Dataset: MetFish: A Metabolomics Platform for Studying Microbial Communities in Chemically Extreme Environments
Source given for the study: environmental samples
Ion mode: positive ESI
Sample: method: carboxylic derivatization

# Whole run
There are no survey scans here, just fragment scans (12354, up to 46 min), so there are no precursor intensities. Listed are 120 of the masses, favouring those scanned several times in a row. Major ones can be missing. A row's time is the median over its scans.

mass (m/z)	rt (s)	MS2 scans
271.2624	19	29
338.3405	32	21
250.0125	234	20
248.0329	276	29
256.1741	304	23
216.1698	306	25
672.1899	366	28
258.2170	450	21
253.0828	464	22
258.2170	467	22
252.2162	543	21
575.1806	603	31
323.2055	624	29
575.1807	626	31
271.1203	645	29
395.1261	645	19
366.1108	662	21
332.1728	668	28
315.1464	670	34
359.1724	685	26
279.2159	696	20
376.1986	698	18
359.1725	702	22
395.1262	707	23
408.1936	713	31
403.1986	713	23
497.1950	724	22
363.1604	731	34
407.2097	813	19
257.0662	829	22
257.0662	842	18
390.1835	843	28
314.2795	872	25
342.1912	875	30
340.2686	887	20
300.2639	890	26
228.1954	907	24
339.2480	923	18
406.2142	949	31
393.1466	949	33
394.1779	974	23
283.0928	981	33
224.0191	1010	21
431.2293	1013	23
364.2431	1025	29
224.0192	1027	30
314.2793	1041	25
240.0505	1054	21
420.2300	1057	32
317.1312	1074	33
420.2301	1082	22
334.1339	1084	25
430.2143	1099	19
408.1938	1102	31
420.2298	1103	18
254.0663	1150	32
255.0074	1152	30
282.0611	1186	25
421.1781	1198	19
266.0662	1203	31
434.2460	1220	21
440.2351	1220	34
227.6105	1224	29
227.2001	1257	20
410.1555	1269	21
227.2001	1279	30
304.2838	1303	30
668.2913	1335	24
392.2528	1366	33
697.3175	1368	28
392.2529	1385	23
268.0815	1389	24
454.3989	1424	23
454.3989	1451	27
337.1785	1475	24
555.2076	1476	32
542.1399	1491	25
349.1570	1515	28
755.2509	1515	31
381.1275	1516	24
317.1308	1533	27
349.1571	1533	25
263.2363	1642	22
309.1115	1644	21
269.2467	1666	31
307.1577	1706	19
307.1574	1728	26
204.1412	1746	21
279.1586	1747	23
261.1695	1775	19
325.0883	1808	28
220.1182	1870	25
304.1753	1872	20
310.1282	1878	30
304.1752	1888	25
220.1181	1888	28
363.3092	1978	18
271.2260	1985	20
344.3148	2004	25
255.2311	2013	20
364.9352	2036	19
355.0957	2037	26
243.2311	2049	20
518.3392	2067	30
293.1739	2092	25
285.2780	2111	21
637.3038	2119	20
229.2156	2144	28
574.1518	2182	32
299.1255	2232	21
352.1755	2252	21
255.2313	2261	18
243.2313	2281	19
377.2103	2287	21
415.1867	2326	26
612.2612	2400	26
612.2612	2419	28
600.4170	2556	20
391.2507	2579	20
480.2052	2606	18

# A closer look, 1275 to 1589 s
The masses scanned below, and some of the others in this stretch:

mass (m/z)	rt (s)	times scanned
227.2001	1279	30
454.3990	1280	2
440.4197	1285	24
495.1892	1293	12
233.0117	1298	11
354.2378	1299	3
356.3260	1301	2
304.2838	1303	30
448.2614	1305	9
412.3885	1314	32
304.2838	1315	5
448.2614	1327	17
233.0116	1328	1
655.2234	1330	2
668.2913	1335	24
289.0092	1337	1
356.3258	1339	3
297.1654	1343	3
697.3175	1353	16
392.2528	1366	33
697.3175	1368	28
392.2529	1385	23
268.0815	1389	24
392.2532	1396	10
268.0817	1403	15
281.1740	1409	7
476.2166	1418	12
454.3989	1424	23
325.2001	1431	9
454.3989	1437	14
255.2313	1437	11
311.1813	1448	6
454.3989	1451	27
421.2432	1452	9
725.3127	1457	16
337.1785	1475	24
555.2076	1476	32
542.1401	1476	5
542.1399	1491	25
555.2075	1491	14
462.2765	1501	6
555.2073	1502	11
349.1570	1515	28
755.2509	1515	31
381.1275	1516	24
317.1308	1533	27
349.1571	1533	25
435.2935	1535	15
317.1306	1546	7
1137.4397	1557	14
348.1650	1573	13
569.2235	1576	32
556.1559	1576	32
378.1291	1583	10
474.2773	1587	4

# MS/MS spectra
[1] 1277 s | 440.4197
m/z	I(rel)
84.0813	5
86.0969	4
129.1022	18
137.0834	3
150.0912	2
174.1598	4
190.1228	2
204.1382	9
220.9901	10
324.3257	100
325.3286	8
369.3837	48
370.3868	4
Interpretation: Tentative formulas, best first: C26H54N3O2+, score 0.51. The first would be C26H53N3O2 as [M+H]+. Under C26H54N3O2+: assigned ions: 369.3837 C23H49N2O+, 324.3257 C21H42NO+, 204.1382 C13H18NO+, 129.1022 C6H13N2O+, 84.0813 C5H10N+. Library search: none.

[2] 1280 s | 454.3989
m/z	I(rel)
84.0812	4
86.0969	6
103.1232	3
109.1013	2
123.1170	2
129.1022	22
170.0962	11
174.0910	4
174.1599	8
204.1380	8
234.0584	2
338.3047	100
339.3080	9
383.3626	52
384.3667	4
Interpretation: Small ions: 174.1599 C8H20N3O+, 129.1022 C6H13N2O+, 86.0969 C5H12N+. No formula scored well. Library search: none.

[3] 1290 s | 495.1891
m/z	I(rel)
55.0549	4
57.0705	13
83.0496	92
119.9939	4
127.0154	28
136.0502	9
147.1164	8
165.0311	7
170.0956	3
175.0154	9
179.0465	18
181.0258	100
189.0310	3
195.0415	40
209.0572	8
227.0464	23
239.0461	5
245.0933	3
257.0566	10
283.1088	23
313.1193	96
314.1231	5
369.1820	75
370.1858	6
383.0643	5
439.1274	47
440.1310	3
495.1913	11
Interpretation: Small ions: 83.0496 C5H7O+, 57.0705 C4H9+. No formula scored well. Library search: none.

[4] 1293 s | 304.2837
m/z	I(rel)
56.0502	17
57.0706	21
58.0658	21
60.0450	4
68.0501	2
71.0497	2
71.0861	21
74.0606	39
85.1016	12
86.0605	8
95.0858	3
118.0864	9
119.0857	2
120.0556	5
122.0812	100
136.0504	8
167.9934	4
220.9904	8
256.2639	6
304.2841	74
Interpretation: [M+H]+ of C17H37NO3; a weak lead is N,N-bis(2-hydroxyethyl)tridecan-1-amine oxide, CCCCCCCCCCCCC[N+]([O-])(CCO)CCO or something close to it. (p = 0.51).
Chance of each structure for C17H37NO3 [M+H]+:
0.38 N,N-bis(2-hydroxyethyl)tridecan-1-amine oxide, CCCCCCCCCCCCC[N+]([O-])(CCO)CCO
0.03 CCCCCCCCCCCC(C)[N+]([O-])(CCO)CCO (in silico)
0.59 not listed
Peak formulas, by exact mass:
304.2841: C17H38NO3+ (precursor)
256.2639: C16H34NO+ (CH4O2 lost)
122.0812: C4H12NO3+
118.0864: C5H12NO2+
86.0605: C4H8NO+
85.1016: C6H13+
74.0606: C3H8NO+
71.0861: C5H11+
58.0658: C3H8N+
57.0706: C4H9+
56.0502: C3H6N+

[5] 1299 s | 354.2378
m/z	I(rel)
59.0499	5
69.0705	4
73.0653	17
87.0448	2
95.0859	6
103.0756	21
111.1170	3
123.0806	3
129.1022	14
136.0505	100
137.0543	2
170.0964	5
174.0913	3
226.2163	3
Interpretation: Small ions: 136.0505 C6H6N3O+, 129.1022 C6H13N2O+, 103.0756 C5H11O2+, 95.0859 C7H11+, 73.0653 C4H9O+. No formula scored well. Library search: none.

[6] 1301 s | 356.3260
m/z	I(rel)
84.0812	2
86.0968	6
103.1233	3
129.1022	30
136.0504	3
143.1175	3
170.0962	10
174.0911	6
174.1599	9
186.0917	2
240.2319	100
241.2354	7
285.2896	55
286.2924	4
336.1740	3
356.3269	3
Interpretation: Best ion formula, uncertain: C20H42N3O2+. (p = 0.52).
Peak formulas, by exact mass:
356.3269: C20H42N3O2+ (precursor)
240.2319: C15H30NO+
174.1599: C8H20N3O+
129.1022: C6H13N2O+
86.0968: C5H12N+

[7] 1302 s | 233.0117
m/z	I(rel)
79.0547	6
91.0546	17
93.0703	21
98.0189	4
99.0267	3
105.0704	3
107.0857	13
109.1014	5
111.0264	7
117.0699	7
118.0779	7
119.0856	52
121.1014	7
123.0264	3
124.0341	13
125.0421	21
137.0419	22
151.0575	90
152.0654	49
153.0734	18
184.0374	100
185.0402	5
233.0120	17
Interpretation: Small ions: 93.0703 C7H9+, 91.0546 C7H7+, 79.0547 C6H7+. Often a marker: 91.0546 (benzyl or tropylium); isomers are possible. No formula scored well. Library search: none.

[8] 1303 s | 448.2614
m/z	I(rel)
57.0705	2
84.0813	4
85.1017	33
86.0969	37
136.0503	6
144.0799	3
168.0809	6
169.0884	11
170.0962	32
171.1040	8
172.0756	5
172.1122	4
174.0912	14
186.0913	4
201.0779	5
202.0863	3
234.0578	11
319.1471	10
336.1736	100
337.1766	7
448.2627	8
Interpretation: C24H38N3O3S+; most likely C24H37N3O3S as [M+H]+. No structure assigned. (p = 0.72). Class: Naphthalenes.
Chance of each structure for C24H37N3O3S [M+H]+:
0.10 CCC(C)C(C)C(=O)NCCCCCNS(=O)(=O)c1cccc2c(N(C)C)cccc12 (in silico)
0.90 not listed
Peak formulas, by exact mass:
448.2627: C24H38N3O3S+ (precursor)
336.1736: C17H26N3O2S+
319.1471: C17H23N2O2S+
186.0913: C12H12NO+
174.0912: C11H12NO+
172.1122: C12H14N+
172.0756: C11H10NO+
170.0962: C12H12N+
169.0884: C12H11N+•
136.0503: C6H6N3O+
86.0969: C5H12N+
85.1017: C6H13+
84.0813: C5H10N+

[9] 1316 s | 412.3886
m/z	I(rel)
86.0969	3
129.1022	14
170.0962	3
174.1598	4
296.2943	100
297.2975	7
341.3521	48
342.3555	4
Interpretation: Best ion formula, uncertain: C24H50N3O2+.

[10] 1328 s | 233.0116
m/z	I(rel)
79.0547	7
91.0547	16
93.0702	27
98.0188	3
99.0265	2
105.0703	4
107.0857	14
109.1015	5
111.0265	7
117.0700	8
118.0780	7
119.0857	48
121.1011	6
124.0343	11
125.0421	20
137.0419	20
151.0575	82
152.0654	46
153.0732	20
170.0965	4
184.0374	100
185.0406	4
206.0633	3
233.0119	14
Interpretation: Small ions: 93.0702 C7H9+, 91.0547 C7H7+, 79.0547 C6H7+. Often a marker: 91.0547 (benzyl or tropylium); isomers are possible. No formula scored well. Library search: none.

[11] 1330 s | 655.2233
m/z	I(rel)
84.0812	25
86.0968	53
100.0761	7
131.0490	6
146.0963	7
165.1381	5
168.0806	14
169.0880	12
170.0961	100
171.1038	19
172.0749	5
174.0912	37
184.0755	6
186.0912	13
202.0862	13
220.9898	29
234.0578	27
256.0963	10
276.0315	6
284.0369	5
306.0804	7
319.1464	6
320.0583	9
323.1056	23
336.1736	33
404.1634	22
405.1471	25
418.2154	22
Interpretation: Small ions: 146.0963 C10H12N+, 131.0490 C9H7O+, 100.0761 C5H10NO+, 86.0968 C5H12N+, 84.0812 C5H10N+. Often a marker: 84.0812 (lysine or pipecolate immonium); isomers are possible. No formula scored well. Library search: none.

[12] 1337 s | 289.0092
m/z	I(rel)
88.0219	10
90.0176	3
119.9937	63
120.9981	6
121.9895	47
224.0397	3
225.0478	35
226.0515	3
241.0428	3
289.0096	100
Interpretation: Best ion formula, uncertain: C13H9N2O2S2+.

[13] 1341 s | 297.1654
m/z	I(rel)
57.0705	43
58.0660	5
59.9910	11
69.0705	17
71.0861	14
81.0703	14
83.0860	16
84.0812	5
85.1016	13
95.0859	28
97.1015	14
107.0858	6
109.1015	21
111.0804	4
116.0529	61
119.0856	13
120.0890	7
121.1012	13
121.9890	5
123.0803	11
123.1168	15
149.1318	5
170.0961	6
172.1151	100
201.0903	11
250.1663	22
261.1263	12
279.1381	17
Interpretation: Small ions: 123.1168 C9H15+, 121.1012 C9H13+, 119.0856 C9H11+, 109.1015 C8H13+, 107.0858 C8H11+, 97.1015 C7H13+, 95.0859 C7H11+, 85.1016 C6H13+, 83.0860 C6H11+, 81.0703 C6H9+, 71.0861 C5H11+, 69.0705 C5H9+, 57.0705 C4H9+. No formula scored well. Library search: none.

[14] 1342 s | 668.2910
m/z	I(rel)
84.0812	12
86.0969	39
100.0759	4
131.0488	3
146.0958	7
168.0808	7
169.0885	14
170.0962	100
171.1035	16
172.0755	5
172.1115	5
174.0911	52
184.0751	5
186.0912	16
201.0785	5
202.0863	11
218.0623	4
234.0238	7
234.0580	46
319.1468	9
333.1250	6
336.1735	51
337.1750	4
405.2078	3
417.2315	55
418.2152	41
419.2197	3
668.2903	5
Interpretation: C34H46N5O5S2+; most likely C34H45N5O5S2 as [M+H]+. No structure assigned. (p = 0.85).
Chance of each structure for C34H45N5O5S2 [M+H]+:
0.21 CN(C)c1cccc2c(S(=O)(=O)NCCCCCNC(=O)CCCCNS(=O)(=O)c3cccc4c(N(C)C)cccc34)cccc12 (in silico)
0.79 not listed
Peak formulas, by exact mass:
668.2903: C34H46N5O5S2+ (precursor)
418.2152: C14H36N5O5S2+
417.2315: C22H33N4O2S+
336.1735: C22H24O3+•
333.1250: C20H17N2O3+
234.0580: C12H12NO2S+
202.0863: C12H12NO2+
186.0912: C12H12NO+
184.0751: C4H14N3O3S+
174.0911: C11H12NO+
172.1115: C12H14N+
172.0755: C11H10NO+
170.0962: C12H12N+
169.0885: C12H11N+•
146.0958: C10H12N+
86.0969: C5H12N+
84.0812: C5H10N+

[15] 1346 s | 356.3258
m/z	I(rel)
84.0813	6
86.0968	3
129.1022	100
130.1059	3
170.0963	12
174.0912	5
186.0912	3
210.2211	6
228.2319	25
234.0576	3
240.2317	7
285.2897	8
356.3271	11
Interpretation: Best ion formula, uncertain: C20H42N3O2+. (p = 0.51).
Peak formulas, by exact mass:
356.3271: C20H42N3O2+ (precursor)
285.2897: C17H37N2O+ (C3H5NO lost)
228.2319: C14H30NO+
210.2211: C14H28N+
129.1022: C6H13N2O+
84.0813: C5H10N+

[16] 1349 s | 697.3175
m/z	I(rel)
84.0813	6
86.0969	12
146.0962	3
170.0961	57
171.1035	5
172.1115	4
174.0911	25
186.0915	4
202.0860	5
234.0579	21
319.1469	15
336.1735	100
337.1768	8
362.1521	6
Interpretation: Small ions: 86.0969 C5H12N+, 84.0813 C5H10N+. No formula scored well. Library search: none.

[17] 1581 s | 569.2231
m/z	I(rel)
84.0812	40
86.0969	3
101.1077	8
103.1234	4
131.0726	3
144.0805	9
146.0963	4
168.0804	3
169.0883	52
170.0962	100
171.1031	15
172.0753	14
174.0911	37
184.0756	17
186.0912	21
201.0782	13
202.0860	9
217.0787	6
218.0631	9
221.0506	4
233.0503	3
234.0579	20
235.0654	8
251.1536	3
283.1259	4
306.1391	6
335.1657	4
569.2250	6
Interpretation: Tentatively CN(C)c1cccc2c(S(=O)(=O)NCCCCCNS(=O)(=O)c3cccc4c(N(C)C)cccc34)cccc12 (C29H36N4O4S2, [M+H]+). (p = 0.57). Class: Naphthalenes.
Chance of each structure for C29H36N4O4S2 [M+H]+:
0.57 CN(C)c1cccc2c(S(=O)(=O)NCCCCCNS(=O)(=O)c3cccc4c(N(C)C)cccc34)cccc12
0.07 CN(C)c1cccc2c(S(=O)(=O)N(CCCCCN)S(=O)(=O)c3cccc4c(N(C)C)cccc34)cccc12
0.36 not listed
Peak formulas, by exact mass:
569.2250: C29H37N4O4S2+ (precursor)
335.1657: C22H23O3+
235.0654: C10H11N4OS+
221.0506: C9H9N4OS+
218.0631: C12H12NOS+
202.0860: C12H12NO2+
201.0782: C10H9N4O+
186.0912: C12H12NO+
174.0911: C11H12NO+
172.0753: C11H10NO+
170.0962: C12H12N+
169.0883: C12H11N+•
144.0805: C10H10N+
101.1077: C5H13N2+
84.0812: C5H10N+

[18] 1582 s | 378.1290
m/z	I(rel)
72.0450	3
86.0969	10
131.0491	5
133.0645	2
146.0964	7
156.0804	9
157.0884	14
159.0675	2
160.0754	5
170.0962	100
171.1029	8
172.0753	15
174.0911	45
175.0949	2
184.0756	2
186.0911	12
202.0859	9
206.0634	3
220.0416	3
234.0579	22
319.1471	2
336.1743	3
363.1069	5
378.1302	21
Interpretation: Reads as calcium adduct ion (CaC14H25N3O5Na+). (p = 0.57)

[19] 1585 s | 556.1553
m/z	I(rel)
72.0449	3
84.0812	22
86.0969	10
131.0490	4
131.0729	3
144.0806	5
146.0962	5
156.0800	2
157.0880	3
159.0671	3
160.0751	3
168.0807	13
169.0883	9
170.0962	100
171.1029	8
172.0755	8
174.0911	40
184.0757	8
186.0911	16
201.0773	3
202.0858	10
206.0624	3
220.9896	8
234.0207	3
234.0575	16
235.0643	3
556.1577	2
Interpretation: Best ion formula, uncertain: C27H30N3O6S2+. (p = 0.81). Class: Naphthalenes.
Peak formulas, by exact mass:
556.1577: C27H30N3O6S2+ (precursor)
220.9896: C2H9N2O6S2+
202.0858: C12H12NO2+
186.0911: C12H12NO+
174.0911: C11H12NO+
172.0755: C11H10NO+
171.1029: C9H15O3+
170.0962: C12H12N+
146.0962: C10H12N+
144.0806: C10H10N+
131.0490: C9H7O+
86.0969: C5H12N+
84.0812: C5H10N+

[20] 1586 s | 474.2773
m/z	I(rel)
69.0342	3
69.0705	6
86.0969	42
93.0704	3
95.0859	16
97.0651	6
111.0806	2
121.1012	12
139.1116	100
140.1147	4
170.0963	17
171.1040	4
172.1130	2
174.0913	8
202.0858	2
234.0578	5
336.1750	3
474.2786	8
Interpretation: Best ion formula, uncertain: C26H40N3O3S+. (p = 0.62).
Chance of each structure for C26H39N3O3S [M+H]+:
0.11 CN(C)c1cccc2c(S(=O)(=O)NCCCCCNC3C4CCCOC4C3(C)C)cccc12 (in silico)
0.89 not listed
Peak formulas, by exact mass:
474.2786: C26H40N3O3S+ (precursor)
174.0913: C11H12NO+
170.0963: C12H12N+
139.1116: C9H15O+
121.1012: C9H13+
97.0651: C6H9O+
95.0859: C7H11+
86.0969: C5H12N+
69.0705: C5H9+

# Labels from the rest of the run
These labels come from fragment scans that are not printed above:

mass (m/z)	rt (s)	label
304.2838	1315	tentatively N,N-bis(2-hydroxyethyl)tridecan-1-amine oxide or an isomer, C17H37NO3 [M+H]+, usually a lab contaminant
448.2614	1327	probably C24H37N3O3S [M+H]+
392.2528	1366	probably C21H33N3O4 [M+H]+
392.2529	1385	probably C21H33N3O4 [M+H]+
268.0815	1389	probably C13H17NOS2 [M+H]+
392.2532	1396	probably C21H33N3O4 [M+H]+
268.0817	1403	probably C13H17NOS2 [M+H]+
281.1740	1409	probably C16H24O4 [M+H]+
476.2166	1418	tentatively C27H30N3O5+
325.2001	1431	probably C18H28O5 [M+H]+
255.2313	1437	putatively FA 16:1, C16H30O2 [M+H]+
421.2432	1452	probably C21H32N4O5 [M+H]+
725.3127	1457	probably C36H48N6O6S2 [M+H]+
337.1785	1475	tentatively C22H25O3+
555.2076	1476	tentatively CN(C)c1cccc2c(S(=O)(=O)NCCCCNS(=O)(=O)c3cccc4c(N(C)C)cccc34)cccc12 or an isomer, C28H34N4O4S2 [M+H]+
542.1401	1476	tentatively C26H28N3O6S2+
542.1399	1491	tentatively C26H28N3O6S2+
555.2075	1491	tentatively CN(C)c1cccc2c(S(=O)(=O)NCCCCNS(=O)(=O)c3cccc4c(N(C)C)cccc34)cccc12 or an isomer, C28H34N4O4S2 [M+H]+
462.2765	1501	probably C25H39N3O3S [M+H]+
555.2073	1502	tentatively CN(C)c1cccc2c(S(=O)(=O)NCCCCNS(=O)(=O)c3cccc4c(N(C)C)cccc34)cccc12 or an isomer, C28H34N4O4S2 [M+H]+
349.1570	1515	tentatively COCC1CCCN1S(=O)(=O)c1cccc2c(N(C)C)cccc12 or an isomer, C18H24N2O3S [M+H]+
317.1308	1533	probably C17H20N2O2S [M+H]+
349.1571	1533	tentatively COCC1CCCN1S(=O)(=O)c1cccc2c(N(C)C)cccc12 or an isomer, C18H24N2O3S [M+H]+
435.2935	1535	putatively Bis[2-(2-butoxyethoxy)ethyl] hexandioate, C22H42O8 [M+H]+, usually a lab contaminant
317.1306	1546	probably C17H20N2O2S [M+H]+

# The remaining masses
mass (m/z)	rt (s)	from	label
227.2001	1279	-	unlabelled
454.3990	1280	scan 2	unlabelled
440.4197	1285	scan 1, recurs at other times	unlabelled (perhaps background, or a peak's tail)
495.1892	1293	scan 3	unlabelled
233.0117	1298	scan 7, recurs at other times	unlabelled (perhaps background, or a peak's tail)
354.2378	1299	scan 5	unlabelled
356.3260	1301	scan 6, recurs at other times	tentatively C20H42N3O2+ (perhaps background, or a peak's tail)
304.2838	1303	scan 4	tentatively N,N-bis(2-hydroxyethyl)tridecan-1-amine oxide or an isomer, C17H37NO3 [M+H]+, usually a lab contaminant
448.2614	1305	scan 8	probably C24H37N3O3S [M+H]+
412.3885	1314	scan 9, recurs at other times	tentatively C24H50N3O2+ (perhaps background, or a peak's tail)
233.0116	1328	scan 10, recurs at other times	unlabelled (perhaps background, or a peak's tail)
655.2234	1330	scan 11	unlabelled
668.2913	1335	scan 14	probably C34H45N5O5S2 [M+H]+
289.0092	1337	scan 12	tentatively C13H9N2O2S2+
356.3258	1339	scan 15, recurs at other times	tentatively C20H42N3O2+ (perhaps background, or a peak's tail)
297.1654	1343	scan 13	unlabelled
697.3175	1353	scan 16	unlabelled
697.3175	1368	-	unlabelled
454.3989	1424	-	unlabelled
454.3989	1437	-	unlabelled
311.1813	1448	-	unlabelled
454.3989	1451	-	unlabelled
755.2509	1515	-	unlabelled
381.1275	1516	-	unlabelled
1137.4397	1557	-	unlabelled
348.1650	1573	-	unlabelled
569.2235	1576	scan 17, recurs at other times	tentatively CN(C)c1cccc2c(S(=O)(=O)NCCCCCNS(=O)(=O)c3cccc4c(N(C)C)cccc34)cccc12, C29H36N4O4S2 [M+H]+ (perhaps background, or a peak's tail)
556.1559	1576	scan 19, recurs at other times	tentatively C27H30N3O6S2+ (perhaps background, or a peak's tail)
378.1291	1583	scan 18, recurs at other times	probably a calcium adduct ion (perhaps background, or a peak's tail)
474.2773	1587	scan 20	tentatively C26H40N3O3S+